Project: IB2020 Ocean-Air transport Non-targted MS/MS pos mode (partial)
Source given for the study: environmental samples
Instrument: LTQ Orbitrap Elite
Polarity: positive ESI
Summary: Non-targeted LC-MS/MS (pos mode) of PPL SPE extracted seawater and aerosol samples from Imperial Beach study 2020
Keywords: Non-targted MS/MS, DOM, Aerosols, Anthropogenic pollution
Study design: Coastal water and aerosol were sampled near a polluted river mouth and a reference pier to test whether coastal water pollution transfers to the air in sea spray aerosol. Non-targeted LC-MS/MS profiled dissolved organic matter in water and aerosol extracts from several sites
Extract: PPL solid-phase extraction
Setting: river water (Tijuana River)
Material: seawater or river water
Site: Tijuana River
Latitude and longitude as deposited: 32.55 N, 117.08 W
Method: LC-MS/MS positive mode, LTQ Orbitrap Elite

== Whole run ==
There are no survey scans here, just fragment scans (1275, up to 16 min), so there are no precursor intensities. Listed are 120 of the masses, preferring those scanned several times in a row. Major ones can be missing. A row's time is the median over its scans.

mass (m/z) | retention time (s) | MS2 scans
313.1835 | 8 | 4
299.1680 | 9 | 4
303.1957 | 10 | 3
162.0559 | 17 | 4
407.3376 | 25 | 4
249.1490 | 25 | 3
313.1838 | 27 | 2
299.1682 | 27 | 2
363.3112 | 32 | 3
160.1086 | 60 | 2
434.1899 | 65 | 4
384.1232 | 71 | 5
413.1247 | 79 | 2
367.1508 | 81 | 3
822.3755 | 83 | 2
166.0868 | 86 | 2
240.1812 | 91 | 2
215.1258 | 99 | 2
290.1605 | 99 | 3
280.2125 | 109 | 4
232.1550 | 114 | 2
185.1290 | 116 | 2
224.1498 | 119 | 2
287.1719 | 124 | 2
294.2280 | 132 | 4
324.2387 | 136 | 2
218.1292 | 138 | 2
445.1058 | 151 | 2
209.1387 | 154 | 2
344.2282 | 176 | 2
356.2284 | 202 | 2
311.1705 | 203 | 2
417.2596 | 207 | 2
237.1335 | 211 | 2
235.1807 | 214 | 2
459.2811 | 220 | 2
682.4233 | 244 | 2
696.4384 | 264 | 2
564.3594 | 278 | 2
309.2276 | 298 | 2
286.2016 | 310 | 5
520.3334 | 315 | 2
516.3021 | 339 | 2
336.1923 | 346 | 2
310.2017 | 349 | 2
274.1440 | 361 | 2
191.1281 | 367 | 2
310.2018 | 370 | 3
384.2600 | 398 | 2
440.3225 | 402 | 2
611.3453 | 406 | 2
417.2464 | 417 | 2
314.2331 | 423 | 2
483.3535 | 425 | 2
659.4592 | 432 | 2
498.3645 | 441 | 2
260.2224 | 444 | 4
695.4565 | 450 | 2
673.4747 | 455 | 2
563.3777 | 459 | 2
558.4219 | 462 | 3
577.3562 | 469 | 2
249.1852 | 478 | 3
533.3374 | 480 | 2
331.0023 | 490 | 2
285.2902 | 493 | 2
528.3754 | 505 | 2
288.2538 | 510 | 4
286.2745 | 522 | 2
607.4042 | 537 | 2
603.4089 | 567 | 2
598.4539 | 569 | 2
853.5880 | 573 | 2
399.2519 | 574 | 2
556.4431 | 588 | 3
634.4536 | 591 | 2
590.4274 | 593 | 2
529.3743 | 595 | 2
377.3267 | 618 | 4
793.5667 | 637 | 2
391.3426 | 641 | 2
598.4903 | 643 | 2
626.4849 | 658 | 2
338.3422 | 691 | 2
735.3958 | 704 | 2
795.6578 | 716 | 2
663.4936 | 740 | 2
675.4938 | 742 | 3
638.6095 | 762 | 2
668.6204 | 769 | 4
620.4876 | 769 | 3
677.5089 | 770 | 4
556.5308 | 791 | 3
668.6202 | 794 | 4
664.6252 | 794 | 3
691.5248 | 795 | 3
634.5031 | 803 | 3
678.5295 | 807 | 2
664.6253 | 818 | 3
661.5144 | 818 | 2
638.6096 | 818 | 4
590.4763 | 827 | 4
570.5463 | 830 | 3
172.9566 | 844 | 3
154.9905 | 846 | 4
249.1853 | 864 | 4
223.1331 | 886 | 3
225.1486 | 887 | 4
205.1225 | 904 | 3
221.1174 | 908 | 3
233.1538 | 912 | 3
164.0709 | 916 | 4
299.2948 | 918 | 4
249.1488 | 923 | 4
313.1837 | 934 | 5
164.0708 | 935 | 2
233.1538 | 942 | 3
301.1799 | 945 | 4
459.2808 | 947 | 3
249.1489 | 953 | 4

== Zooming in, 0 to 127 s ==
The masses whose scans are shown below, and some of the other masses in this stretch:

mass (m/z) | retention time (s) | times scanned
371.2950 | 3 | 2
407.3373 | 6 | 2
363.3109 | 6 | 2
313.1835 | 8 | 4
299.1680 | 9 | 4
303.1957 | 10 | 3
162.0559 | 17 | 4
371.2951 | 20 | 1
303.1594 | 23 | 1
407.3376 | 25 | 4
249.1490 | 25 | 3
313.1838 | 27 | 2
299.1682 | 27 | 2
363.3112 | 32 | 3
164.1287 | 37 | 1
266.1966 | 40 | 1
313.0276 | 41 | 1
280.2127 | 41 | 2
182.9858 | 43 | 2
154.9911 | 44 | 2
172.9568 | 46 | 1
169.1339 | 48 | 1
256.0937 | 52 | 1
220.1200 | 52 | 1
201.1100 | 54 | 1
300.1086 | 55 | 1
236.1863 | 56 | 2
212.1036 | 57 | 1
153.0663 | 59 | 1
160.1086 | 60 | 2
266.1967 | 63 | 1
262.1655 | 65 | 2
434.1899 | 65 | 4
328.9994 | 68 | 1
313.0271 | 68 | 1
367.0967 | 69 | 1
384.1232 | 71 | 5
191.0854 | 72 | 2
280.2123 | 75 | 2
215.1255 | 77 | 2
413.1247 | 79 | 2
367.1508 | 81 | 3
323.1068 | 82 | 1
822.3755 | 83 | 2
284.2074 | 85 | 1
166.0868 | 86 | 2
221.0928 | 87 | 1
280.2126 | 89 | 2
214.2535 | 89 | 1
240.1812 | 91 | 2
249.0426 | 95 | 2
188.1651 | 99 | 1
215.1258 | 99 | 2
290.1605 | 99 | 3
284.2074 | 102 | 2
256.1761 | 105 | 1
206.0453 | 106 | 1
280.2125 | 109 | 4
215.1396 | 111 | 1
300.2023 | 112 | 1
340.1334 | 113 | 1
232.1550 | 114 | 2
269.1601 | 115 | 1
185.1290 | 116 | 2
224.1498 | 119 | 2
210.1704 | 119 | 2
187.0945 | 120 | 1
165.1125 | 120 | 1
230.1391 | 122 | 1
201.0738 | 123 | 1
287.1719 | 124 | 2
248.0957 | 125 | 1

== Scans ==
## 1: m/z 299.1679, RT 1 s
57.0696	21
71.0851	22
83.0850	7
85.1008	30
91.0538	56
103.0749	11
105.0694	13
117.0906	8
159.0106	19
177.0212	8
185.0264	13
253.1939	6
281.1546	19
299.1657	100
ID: Ion formula C16H27O3S+; adduct and structure open. Confidence 0.98.
Peaks: 57.0696 C4H9+ | 71.0851 C5H11+ | 83.0850 C6H11+ | 85.1008 C6H13+ | 91.0538 C7H7+ | 103.0749 C5H11O2+ | 105.0694 C8H9+ | 117.0906 C6H13O2+ | 159.0106 C6H7O3S+ | 185.0264 C8H9O3S+ | 299.1657 precursor

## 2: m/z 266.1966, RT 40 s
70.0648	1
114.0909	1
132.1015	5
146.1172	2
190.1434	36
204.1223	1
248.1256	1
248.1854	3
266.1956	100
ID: Tentative composition C12H28NO5+. Confidence 0.84.
Peaks: 114.0909 C6H12NO+ | 132.1015 C6H14NO2+ | 146.1172 C7H16NO2+ | 190.1434 C9H20NO3+ loss of C3H8O2 | 248.1854 C12H26NO4+ loss of H2O | 266.1956 precursor

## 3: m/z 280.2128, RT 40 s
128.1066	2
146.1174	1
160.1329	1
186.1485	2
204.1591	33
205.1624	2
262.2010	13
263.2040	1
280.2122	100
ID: C13H30NO5+; most likely C13H29NO5 as [M+H]+. No structure assigned. Confidence 0.83.
Peaks: 128.1066 C7H14NO+ | 186.1485 C10H20NO2+ | 204.1591 C10H22NO3+ loss of C3H8O2 | 262.2010 C13H28NO4+ loss of H2O | 280.2122 precursor

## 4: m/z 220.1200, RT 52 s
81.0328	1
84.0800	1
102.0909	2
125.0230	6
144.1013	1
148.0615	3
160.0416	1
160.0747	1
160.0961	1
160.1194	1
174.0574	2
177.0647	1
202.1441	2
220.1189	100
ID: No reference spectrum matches. No formula scored well. Fragments with one fitting formula: 148.0615 C6H6N5+, 102.0909 C5H12NO+, 84.0800 C5H10N+.

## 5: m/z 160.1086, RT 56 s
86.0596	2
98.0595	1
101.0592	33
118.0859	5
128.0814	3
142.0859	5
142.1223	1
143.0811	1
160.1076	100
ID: C6H14N3O2+; most likely C6H13N3O2 as [M+H]+. No structure assigned. Confidence 0.97.
Peaks: 86.0596 C4H8NO+ loss of C2H6N2O | 101.0592 C5H9O2+ loss of CH5N3 | 118.0859 C5H12NO2+ loss of CH2N2 | 128.0814 C5H10N3O+ loss of CH4O | 160.1076 precursor
Structure candidates for C6H13N3O2 [M+H]+, most likely first: Guanidinobutyric acid methyl ester, COC(=O)CCCNC(=N)N 0.37 | delta-guanidinovaleric acid, N=C(N)NCCCCC(=O)O 0.07 | other 0.56

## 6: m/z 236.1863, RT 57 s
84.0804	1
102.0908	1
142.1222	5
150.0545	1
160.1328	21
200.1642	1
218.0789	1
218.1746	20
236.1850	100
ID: C11H26NO4+; most likely C11H25NO4 as [M+H]+. No structure assigned. Confidence 0.98. Likely class: Organooxygen compounds.
Peaks: 142.1222 C8H16NO+ | 160.1328 C8H18NO2+ loss of C3H8O2 | 218.1746 C11H24NO3+ loss of H2O | 236.1850 precursor

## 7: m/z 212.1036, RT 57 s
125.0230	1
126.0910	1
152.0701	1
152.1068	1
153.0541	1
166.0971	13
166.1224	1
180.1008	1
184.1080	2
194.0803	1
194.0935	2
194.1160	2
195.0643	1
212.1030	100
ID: C9H14N3O3+; most likely C9H13N3O3 as [M+H]+. No structure assigned. Confidence 0.85.
Peaks: 125.0230 C6H5O3+ loss of C3H9N3 | 126.0910 C7H12NO+ loss of C2H2N2O2 | 152.0701 C8H10NO2+ loss of CH4N2O | 153.0541 C8H9O3+ loss of CH5N3 | 166.0971 C8H12N3O+ loss of CH2O2 | 184.1080 C8H14N3O2+ loss of CO | 212.1030 precursor

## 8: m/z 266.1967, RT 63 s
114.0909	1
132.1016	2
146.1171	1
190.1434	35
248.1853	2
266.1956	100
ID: C12H28NO5+; most likely C12H27NO5 as [M+H]+. No structure assigned. Confidence 0.84.
Peaks: 132.1016 C6H14NO2+ | 190.1434 C9H20NO3+ loss of C3H8O2 | 248.1853 C12H26NO4+ loss of H2O | 266.1956 precursor
Structure candidates for C12H27NO5 [M+H]+, most likely first: CC(O)COCCN(CCO)CCOCC(C)O (in silico) 0.15 | OCCCOCCN(CCO)CCOCCCO (in silico) 0.05 | other 0.80

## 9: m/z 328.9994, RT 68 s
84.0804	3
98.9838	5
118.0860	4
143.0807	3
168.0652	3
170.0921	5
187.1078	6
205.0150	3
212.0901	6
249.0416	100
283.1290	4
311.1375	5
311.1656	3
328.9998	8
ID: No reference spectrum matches. Ranked ion formulas (unconfirmed): C12H10ClN2O5S+ 0.17. Neutral losses: SO3 to 249.0416.

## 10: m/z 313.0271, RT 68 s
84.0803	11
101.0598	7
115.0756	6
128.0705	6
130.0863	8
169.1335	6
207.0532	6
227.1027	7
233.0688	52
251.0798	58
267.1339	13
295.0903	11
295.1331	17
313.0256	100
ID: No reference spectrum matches. No formula scored well. Neutral losses: SO3 to 233.0688. Fragments with one fitting formula: 101.0598 C5H9O2+, 84.0803 C5H10N+.

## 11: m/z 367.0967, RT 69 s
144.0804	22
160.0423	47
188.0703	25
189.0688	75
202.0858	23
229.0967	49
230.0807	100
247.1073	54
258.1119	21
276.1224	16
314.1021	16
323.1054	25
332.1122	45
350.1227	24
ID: C16H19N2O6S+; most likely C16H18N2O6S as [M+H]+. No structure assigned. Confidence 0.94.
Peaks: 144.0804 C10H10N+ | 160.0423 C6H10NO2S+ | 188.0703 C11H10NO2+ | 202.0858 C12H12NO2+ | 229.0967 C13H13N2O2+ | 230.0807 C13H12NO3+ | 247.1073 C13H15N2O3+ | 258.1119 C15H16NO3+ | 276.1224 C15H18NO4+ loss of CHNO2S | 323.1054 C15H19N2O4S+ loss of CO2

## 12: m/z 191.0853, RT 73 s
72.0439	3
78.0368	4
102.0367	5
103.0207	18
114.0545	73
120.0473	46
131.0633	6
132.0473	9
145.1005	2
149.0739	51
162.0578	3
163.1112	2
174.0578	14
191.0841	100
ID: C7H15N2O2S+; most likely C7H14N2O2S as [M+H]+. No structure assigned. Confidence 0.90.
Peaks: 72.0439 C3H6NO+ | 78.0368 C2H8NS+ | 102.0367 C4H8NS+ loss of C3H7NO2 | 103.0207 C4H7OS+ loss of C3H8N2O | 114.0545 C5H8NO2+ loss of C2H7NS | 120.0473 C4H10NOS+ loss of C3H5NO | 131.0633 C5H11N2S+ loss of C2H4O2 | 132.0473 C5H10NOS+ loss of C2H5NO | 149.0739 C5H13N2OS+ loss of C2H2O | 162.0578 C6H12NO2S+ loss of CH3N | 174.0578 C7H12NO2S+ loss of NH3 | 191.0841 precursor
Structure candidates for C7H14N2O2S [M+H]+, most likely first: S-[2-(3-aminopropanoylamino)ethyl] ethanethioate, CC(=O)SCCNC(=O)CCN 0.38 | CC(=O)NCCC(=O)SCCN (in silico) 0.04 | other 0.58

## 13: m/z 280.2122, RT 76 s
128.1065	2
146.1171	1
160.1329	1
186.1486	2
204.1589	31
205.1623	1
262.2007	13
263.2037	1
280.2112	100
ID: C13H30NO5+; most likely C13H29NO5 as [M+H]+. No structure assigned. Confidence 0.83.
Peaks: 128.1065 C7H14NO+ | 186.1486 C10H20NO2+ | 204.1589 C10H22NO3+ loss of C3H8O2 | 262.2007 C13H28NO4+ loss of H2O | 280.2112 precursor

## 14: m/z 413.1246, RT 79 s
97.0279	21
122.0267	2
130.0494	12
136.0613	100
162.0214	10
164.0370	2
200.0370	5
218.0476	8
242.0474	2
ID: C15H21N6O6S+; most likely C15H20N6O6S as [M+H]+. No structure assigned. Confidence 0.99.
Peaks: 97.0279 C5H5O2+ | 130.0494 C5H8NO3+ | 136.0613 C5H6N5+ | 162.0214 C5H8NO3S+ | 200.0370 C8H10NO3S+ | 218.0476 C8H12NO4S+
Structure candidates for C15H20N6O6S [M+H]+, most likely first: CC(=O)NC(CSCC1OC(n2cnc3c(N)ncnc32)C(O)C1O)C(=O)O (in silico) 0.22 | other 0.78

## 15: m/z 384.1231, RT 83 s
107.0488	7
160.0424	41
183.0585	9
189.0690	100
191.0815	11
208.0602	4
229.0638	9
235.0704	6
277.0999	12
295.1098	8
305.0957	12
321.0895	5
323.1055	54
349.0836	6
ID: [M+H]+ of C16H21N3O6S; a weak lead is amoxicilloic acid, CC1(C)SC(C(NC(=O)C(N)c2ccc(O)cc2)C(=O)O)NC1C(=O)O or something close to it. Confidence 0.52.
Peaks: 107.0488 C7H7O+ | 160.0424 C6H10NO2S+ | 183.0585 C8H11N2OS+ | 191.0815 C10H11N2O2+ | 208.0602 C10H10NO4+ | 229.0638 C9H13N2O3S+ | 235.0704 C11H11N2O4+ | 277.0999 C14H17N2O2S+ | 295.1098 C14H19N2O3S+ loss of C2H3NO3 | 321.0895 C15H17N2O4S+ loss of CH5NO2 | 323.1055 C15H19N2O4S+ loss of CH3NO2 | 349.0836 C16H17N2O5S+ loss of H2O + NH3

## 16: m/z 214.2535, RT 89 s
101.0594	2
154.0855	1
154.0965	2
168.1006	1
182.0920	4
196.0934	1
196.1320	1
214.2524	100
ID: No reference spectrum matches. No formula scored well.

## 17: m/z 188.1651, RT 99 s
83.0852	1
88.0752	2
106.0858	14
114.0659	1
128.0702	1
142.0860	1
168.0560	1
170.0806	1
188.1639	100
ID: C10H22NO2+; most likely C10H21NO2 as [M+H]+. No structure assigned. Confidence 0.96.
Peaks: 83.0852 C6H11+ | 88.0752 C4H10NO+ | 106.0858 C4H12NO2+ loss of C6H10 | 188.1639 precursor
Structure candidates for C10H21NO2 [M+H]+, most likely first: Cyclohexyldiethanolamine, OCCN(CCO)C1CCCCC1 0.28 | other 0.72

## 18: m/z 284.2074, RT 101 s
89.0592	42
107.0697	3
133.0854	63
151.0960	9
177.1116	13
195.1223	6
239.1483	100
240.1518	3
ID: [M+NH4]+ of C12H26O6; best candidate, uncertain: 3,6,9,12,15-Pentaoxaheptadecan-1-ol, CCOCCOCCOCCOCCOCCO. Confidence 0.55.
Peaks: 89.0592 C4H9O2+ | 133.0854 C6H13O3+ | 151.0960 C6H15O4+ | 195.1223 C8H19O5+ loss of C4H11NO | 239.1483 C10H23O6+ loss of C2H7N
Structure candidates for C12H26O6 [M+NH4]+, most likely first: 3,6,9,12,15-Pentaoxaheptadecan-1-ol, CCOCCOCCOCCOCCOCCO 0.55 | other 0.45

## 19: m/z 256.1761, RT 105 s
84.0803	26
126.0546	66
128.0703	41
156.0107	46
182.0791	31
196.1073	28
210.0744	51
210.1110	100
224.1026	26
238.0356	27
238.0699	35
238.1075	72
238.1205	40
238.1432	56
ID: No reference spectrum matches. No formula scored well. Fragments with one fitting formula: 84.0803 C5H10N+.

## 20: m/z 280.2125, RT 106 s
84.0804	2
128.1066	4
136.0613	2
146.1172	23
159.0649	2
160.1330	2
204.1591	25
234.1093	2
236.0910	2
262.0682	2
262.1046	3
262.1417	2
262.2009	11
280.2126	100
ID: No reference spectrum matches. Ranked ion formulas (unconfirmed): C13H30NO5+ 0.91. If right, neutral C13H29NO5, [M+H]+. Under C13H30NO5+: fragment formulas: 262.2009 C13H28NO4+, 204.1591 C10H22NO3+, 160.1330 C8H18NO2+, 146.1172 C7H16NO2+, 128.1066 C7H14NO+, 84.0804 C5H10N+. Neutral losses: H2O to 262.2009.

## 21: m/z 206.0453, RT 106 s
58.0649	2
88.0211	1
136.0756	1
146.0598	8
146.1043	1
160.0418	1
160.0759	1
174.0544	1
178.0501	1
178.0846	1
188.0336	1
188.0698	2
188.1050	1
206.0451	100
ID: Tentative composition C10H8NO4+.

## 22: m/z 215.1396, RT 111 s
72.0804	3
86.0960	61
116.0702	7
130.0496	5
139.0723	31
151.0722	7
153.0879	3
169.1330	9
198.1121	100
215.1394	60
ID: C10H19N2O3+; most likely C10H18N2O3 as [M+H]+. No structure assigned. Confidence 0.98.
Peaks: 86.0960 C5H12N+ | 116.0702 C5H10NO2+ loss of C5H9NO | 130.0496 C5H8NO3+ loss of C5H11N | 169.1330 C9H17N2O+ loss of CH2O2 | 198.1121 C10H16NO3+ loss of NH3 | 215.1394 precursor
Structure candidates for C10H18N2O3 [M+H]+, most likely first: 2-amino-5-oxo-5-piperidin-1-ylpentanoic acid, NC(CCC(=O)N1CCCCC1)C(=O)O (in silico) 0.13 | other 0.87

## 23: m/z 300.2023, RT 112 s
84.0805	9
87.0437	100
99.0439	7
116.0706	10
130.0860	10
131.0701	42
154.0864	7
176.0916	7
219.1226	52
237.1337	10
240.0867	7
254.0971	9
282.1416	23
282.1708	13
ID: [M+NH4]+ of C12H26O7; best candidate, uncertain: Hexaethylene glycol, OCCOCCOCCOCCOCCOCCO. This scan alone may not settle the call. Confidence 0.56.
Peaks: 87.0437 C4H7O2+ | 99.0439 C5H7O2+ | 131.0701 C6H11O3+ | 154.0864 C8H12NO2+ | 219.1226 C10H19O5+
Structure candidates for C12H26O7 [M+NH4]+, most likely first: Hexaethylene glycol, OCCOCCOCCOCCOCCOCCO 0.56 | other 0.44

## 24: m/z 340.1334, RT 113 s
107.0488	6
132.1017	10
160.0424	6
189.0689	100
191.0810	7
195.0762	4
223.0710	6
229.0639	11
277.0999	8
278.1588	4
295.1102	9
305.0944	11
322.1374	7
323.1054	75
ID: Likely CC1(C)SC(CNC(=O)C(N)c2ccc(O)cc2)NC1C(=O)O (C15H21N3O4S, [M+H]+). Confidence 0.71.
Peaks: 107.0488 C7H7O+ | 132.1017 C6H14NO2+ | 160.0424 C6H10NO2S+ (*C1NC(C(=O)O)C(C)(C)S1) | 189.0689 C7H13N2O2S+ (*NCC1NC(C(=O)O)C(C)(C)S1) | 191.0810 C10H11N2O2+ | 195.0762 C9H11N2O3+ | 223.0710 C10H11N2O4+ | 229.0639 C9H13N2O3S+ | 277.0999 C14H17N2O2S+ loss of CH5NO2 | 295.1102 C14H19N2O3S+ loss of CH3NO | 305.0944 C15H17N2O3S+ loss of H2O + NH3 | 323.1054 C15H19N2O4S+ loss of NH3
Structure candidates for C15H21N3O4S [M+H]+, most likely first: CC1(C)SC(CNC(=O)C(N)c2ccc(O)cc2)NC1C(=O)O 0.71 | other 0.29

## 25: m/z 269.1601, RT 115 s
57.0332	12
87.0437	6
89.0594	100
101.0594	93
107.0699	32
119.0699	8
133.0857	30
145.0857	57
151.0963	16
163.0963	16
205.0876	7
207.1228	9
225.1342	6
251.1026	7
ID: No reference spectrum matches. Ranked ion formulas (unconfirmed): C11H25O7+ 0.69. If right, neutral C11H24O7, [M+H]+. Under C11H25O7+: assigned ions: 207.1228 C9H19O5+, 163.0963 C7H15O4+, 151.0963 C6H15O4+, 145.0857 C7H13O3+, 133.0857 C6H13O3+, 119.0699 C5H11O3+, 107.0699 C4H11O3+, 101.0594 C5H9O2+, 89.0594 C4H9O2+, 87.0437 C4H7O2+, 57.0332 C3H5O+.

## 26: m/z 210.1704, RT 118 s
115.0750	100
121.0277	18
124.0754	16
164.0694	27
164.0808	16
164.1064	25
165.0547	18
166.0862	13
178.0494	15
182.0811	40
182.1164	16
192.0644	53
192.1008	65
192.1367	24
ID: Tentative composition C9H24NO4+. Another ion of the same compound would help confirm this.

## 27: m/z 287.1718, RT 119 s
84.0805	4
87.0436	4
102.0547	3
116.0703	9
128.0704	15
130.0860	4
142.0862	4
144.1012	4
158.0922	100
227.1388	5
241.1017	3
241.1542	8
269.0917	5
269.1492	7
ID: C12H23N4O4+; most likely C12H22N4O4 as [M+H]+. No structure assigned. Confidence 0.72.
Peaks: 87.0436 C4H7O2+ | 116.0703 C5H10NO2+ | 128.0704 C6H10NO2+ | 130.0860 C6H12NO2+ | 144.1012 C7H14NO2+ | 158.0922 C6H12N3O2+ | 227.1388 C11H19N2O3+ loss of CH4N2O

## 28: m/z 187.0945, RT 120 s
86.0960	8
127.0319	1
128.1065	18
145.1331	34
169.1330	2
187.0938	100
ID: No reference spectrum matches. No formula scored well.

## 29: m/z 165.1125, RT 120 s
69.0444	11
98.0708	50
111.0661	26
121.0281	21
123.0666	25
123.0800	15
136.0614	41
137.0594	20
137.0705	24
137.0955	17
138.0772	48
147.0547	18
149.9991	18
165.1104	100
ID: Ion formula C7H17O4+; adduct and structure open. This scan alone may not settle the call.

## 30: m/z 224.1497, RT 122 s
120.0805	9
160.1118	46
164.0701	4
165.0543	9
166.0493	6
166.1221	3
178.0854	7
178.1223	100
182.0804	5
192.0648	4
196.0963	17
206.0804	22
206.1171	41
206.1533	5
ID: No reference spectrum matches. No formula scored well.

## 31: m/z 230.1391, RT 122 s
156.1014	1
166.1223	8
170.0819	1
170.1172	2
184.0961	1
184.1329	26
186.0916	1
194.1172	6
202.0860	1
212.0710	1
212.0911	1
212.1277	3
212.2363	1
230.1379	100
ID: C11H20NO4+; most likely C11H19NO4 as [M+H]+. No structure assigned. Confidence 0.96. Likely class: Carboxylic acids and derivatives.
Peaks: 166.1223 C10H16NO+ loss of CH2O2 + H2O | 170.1172 C9H16NO2+ loss of C2H4O2 | 184.1329 C10H18NO2+ loss of CH2O2 | 194.1172 C11H16NO2+ loss of 2 H2O | 212.1277 C11H18NO3+ loss of H2O | 230.1379 precursor
Structure candidates for C11H19NO4 [M+H]+, most likely first: 1-(5-carboxypentyl)pyrrolidine-2-carboxylic acid, O=C(O)CCCCCN1CCCC1C(=O)O 0.24 | CC(C)CC(C(=O)O)N1CCCC1C(=O)O 0.13 | O=C(O)CCCC(NC1CCCC1)C(=O)O 0.05 | C=CCCCNC(CCCC(=O)O)C(=O)O (in silico) 0.03 | other 0.55

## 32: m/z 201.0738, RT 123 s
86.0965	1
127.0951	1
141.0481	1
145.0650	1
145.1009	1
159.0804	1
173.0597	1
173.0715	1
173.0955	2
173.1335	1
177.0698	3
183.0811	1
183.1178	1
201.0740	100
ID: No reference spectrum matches. No formula scored well.

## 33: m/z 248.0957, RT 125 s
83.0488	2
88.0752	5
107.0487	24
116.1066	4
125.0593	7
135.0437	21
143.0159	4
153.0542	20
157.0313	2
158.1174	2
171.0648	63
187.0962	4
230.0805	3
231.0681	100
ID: Tentative composition C10H18NO4S+. Confidence 0.77.
Peaks: 107.0487 C7H7O+ | 125.0593 C7H9O2+ | 135.0437 C8H7O2+ | 153.0542 C8H9O3+ | 171.0648 C8H11O4+ loss of C2H7NS | 231.0681 C10H15O4S+ loss of NH3

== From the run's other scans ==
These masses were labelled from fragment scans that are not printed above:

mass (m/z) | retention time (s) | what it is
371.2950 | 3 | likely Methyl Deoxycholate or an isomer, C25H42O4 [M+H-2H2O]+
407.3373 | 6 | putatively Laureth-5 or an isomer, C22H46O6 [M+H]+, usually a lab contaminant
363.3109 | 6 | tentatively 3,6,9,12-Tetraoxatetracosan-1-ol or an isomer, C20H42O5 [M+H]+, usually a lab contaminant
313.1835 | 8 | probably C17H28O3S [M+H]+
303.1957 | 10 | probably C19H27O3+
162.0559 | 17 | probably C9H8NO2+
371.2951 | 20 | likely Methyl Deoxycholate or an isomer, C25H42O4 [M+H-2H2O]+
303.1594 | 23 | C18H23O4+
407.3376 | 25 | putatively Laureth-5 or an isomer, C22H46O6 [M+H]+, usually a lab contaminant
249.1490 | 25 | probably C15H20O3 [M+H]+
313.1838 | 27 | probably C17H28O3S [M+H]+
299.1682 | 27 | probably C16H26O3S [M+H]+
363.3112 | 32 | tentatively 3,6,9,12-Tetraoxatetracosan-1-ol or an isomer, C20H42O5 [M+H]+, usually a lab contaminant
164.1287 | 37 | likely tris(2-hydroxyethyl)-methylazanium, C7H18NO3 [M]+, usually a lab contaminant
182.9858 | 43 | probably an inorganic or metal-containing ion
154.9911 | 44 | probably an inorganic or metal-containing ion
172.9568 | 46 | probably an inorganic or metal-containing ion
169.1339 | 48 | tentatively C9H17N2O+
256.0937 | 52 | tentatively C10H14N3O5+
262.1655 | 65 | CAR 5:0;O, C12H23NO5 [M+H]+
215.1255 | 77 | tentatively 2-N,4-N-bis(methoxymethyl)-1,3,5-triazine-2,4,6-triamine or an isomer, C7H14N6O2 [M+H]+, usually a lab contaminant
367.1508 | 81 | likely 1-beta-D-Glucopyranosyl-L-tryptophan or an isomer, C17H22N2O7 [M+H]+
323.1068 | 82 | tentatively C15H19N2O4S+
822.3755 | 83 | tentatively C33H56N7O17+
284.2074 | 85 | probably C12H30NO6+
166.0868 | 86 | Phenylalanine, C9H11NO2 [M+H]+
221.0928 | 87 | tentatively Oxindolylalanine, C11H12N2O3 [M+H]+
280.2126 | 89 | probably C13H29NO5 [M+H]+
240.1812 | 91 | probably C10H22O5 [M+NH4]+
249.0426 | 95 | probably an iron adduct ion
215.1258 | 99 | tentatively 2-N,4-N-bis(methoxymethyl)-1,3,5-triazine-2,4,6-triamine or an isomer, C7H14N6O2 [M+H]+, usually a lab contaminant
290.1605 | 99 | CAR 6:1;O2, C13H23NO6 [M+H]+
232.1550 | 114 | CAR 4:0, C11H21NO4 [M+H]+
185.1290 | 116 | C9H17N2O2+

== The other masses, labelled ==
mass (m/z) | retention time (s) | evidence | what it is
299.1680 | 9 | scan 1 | C16H27O3S+
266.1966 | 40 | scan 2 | tentatively C12H28NO5+
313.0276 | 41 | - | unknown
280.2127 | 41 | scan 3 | probably C13H29NO5 [M+H]+
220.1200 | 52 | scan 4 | unknown
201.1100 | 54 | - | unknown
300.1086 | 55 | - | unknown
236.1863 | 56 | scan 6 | probably C11H25NO4 [M+H]+
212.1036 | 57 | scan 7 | probably C9H13N3O3 [M+H]+
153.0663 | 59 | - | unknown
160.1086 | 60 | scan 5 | probably C6H13N3O2 [M+H]+
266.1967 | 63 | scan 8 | probably C12H27NO5 [M+H]+
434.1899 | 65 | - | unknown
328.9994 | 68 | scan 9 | unknown
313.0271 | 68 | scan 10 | unknown
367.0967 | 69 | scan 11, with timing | probably [M+H-NH3]+ of the molecule that gives 384.1232 (tentatively amoxicilloic acid or an isomer)
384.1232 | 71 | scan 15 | tentatively amoxicilloic acid or an isomer, C16H21N3O6S [M+H]+
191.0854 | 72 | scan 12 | probably C7H14N2O2S [M+H]+
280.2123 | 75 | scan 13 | probably C13H29NO5 [M+H]+
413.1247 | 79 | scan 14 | probably C15H20N6O6S [M+H]+
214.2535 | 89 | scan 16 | unknown
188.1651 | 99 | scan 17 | probably C10H21NO2 [M+H]+
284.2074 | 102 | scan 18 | tentatively 3,6,9,12,15-Pentaoxaheptadecan-1-ol, C12H26O6 [M+NH4]+, usually a lab contaminant
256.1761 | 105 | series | likely an ethoxylated polymer, one of a series with steps of C2H4O
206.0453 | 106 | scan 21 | tentatively C10H8NO4+
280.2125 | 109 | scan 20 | unknown
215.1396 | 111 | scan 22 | probably C10H18N2O3 [M+H]+
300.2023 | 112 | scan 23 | tentatively Hexaethylene glycol, C12H26O7 [M+NH4]+, usually a lab contaminant
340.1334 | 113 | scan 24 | likely CC1(C)SC(CNC(=O)C(N)c2ccc(O)cc2)NC1C(=O)O, C15H21N3O4S [M+H]+
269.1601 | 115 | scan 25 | unknown
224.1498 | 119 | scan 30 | unknown
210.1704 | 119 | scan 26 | tentatively C9H24NO4+
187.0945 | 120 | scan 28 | unknown
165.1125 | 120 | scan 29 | probably C7H17O4+
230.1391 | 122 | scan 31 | probably C11H19NO4 [M+H]+
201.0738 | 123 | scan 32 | unknown
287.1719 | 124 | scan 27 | probably C12H22N4O4 [M+H]+
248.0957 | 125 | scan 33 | tentatively C10H18NO4S+

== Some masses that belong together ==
- At 71 s, 2 masses probably come from one molecule, tentatively amoxicilloic acid or an isomer (C16H21N3O6S): 384.1232 [M+H]+ and 367.0967 [M+H-NH3]+.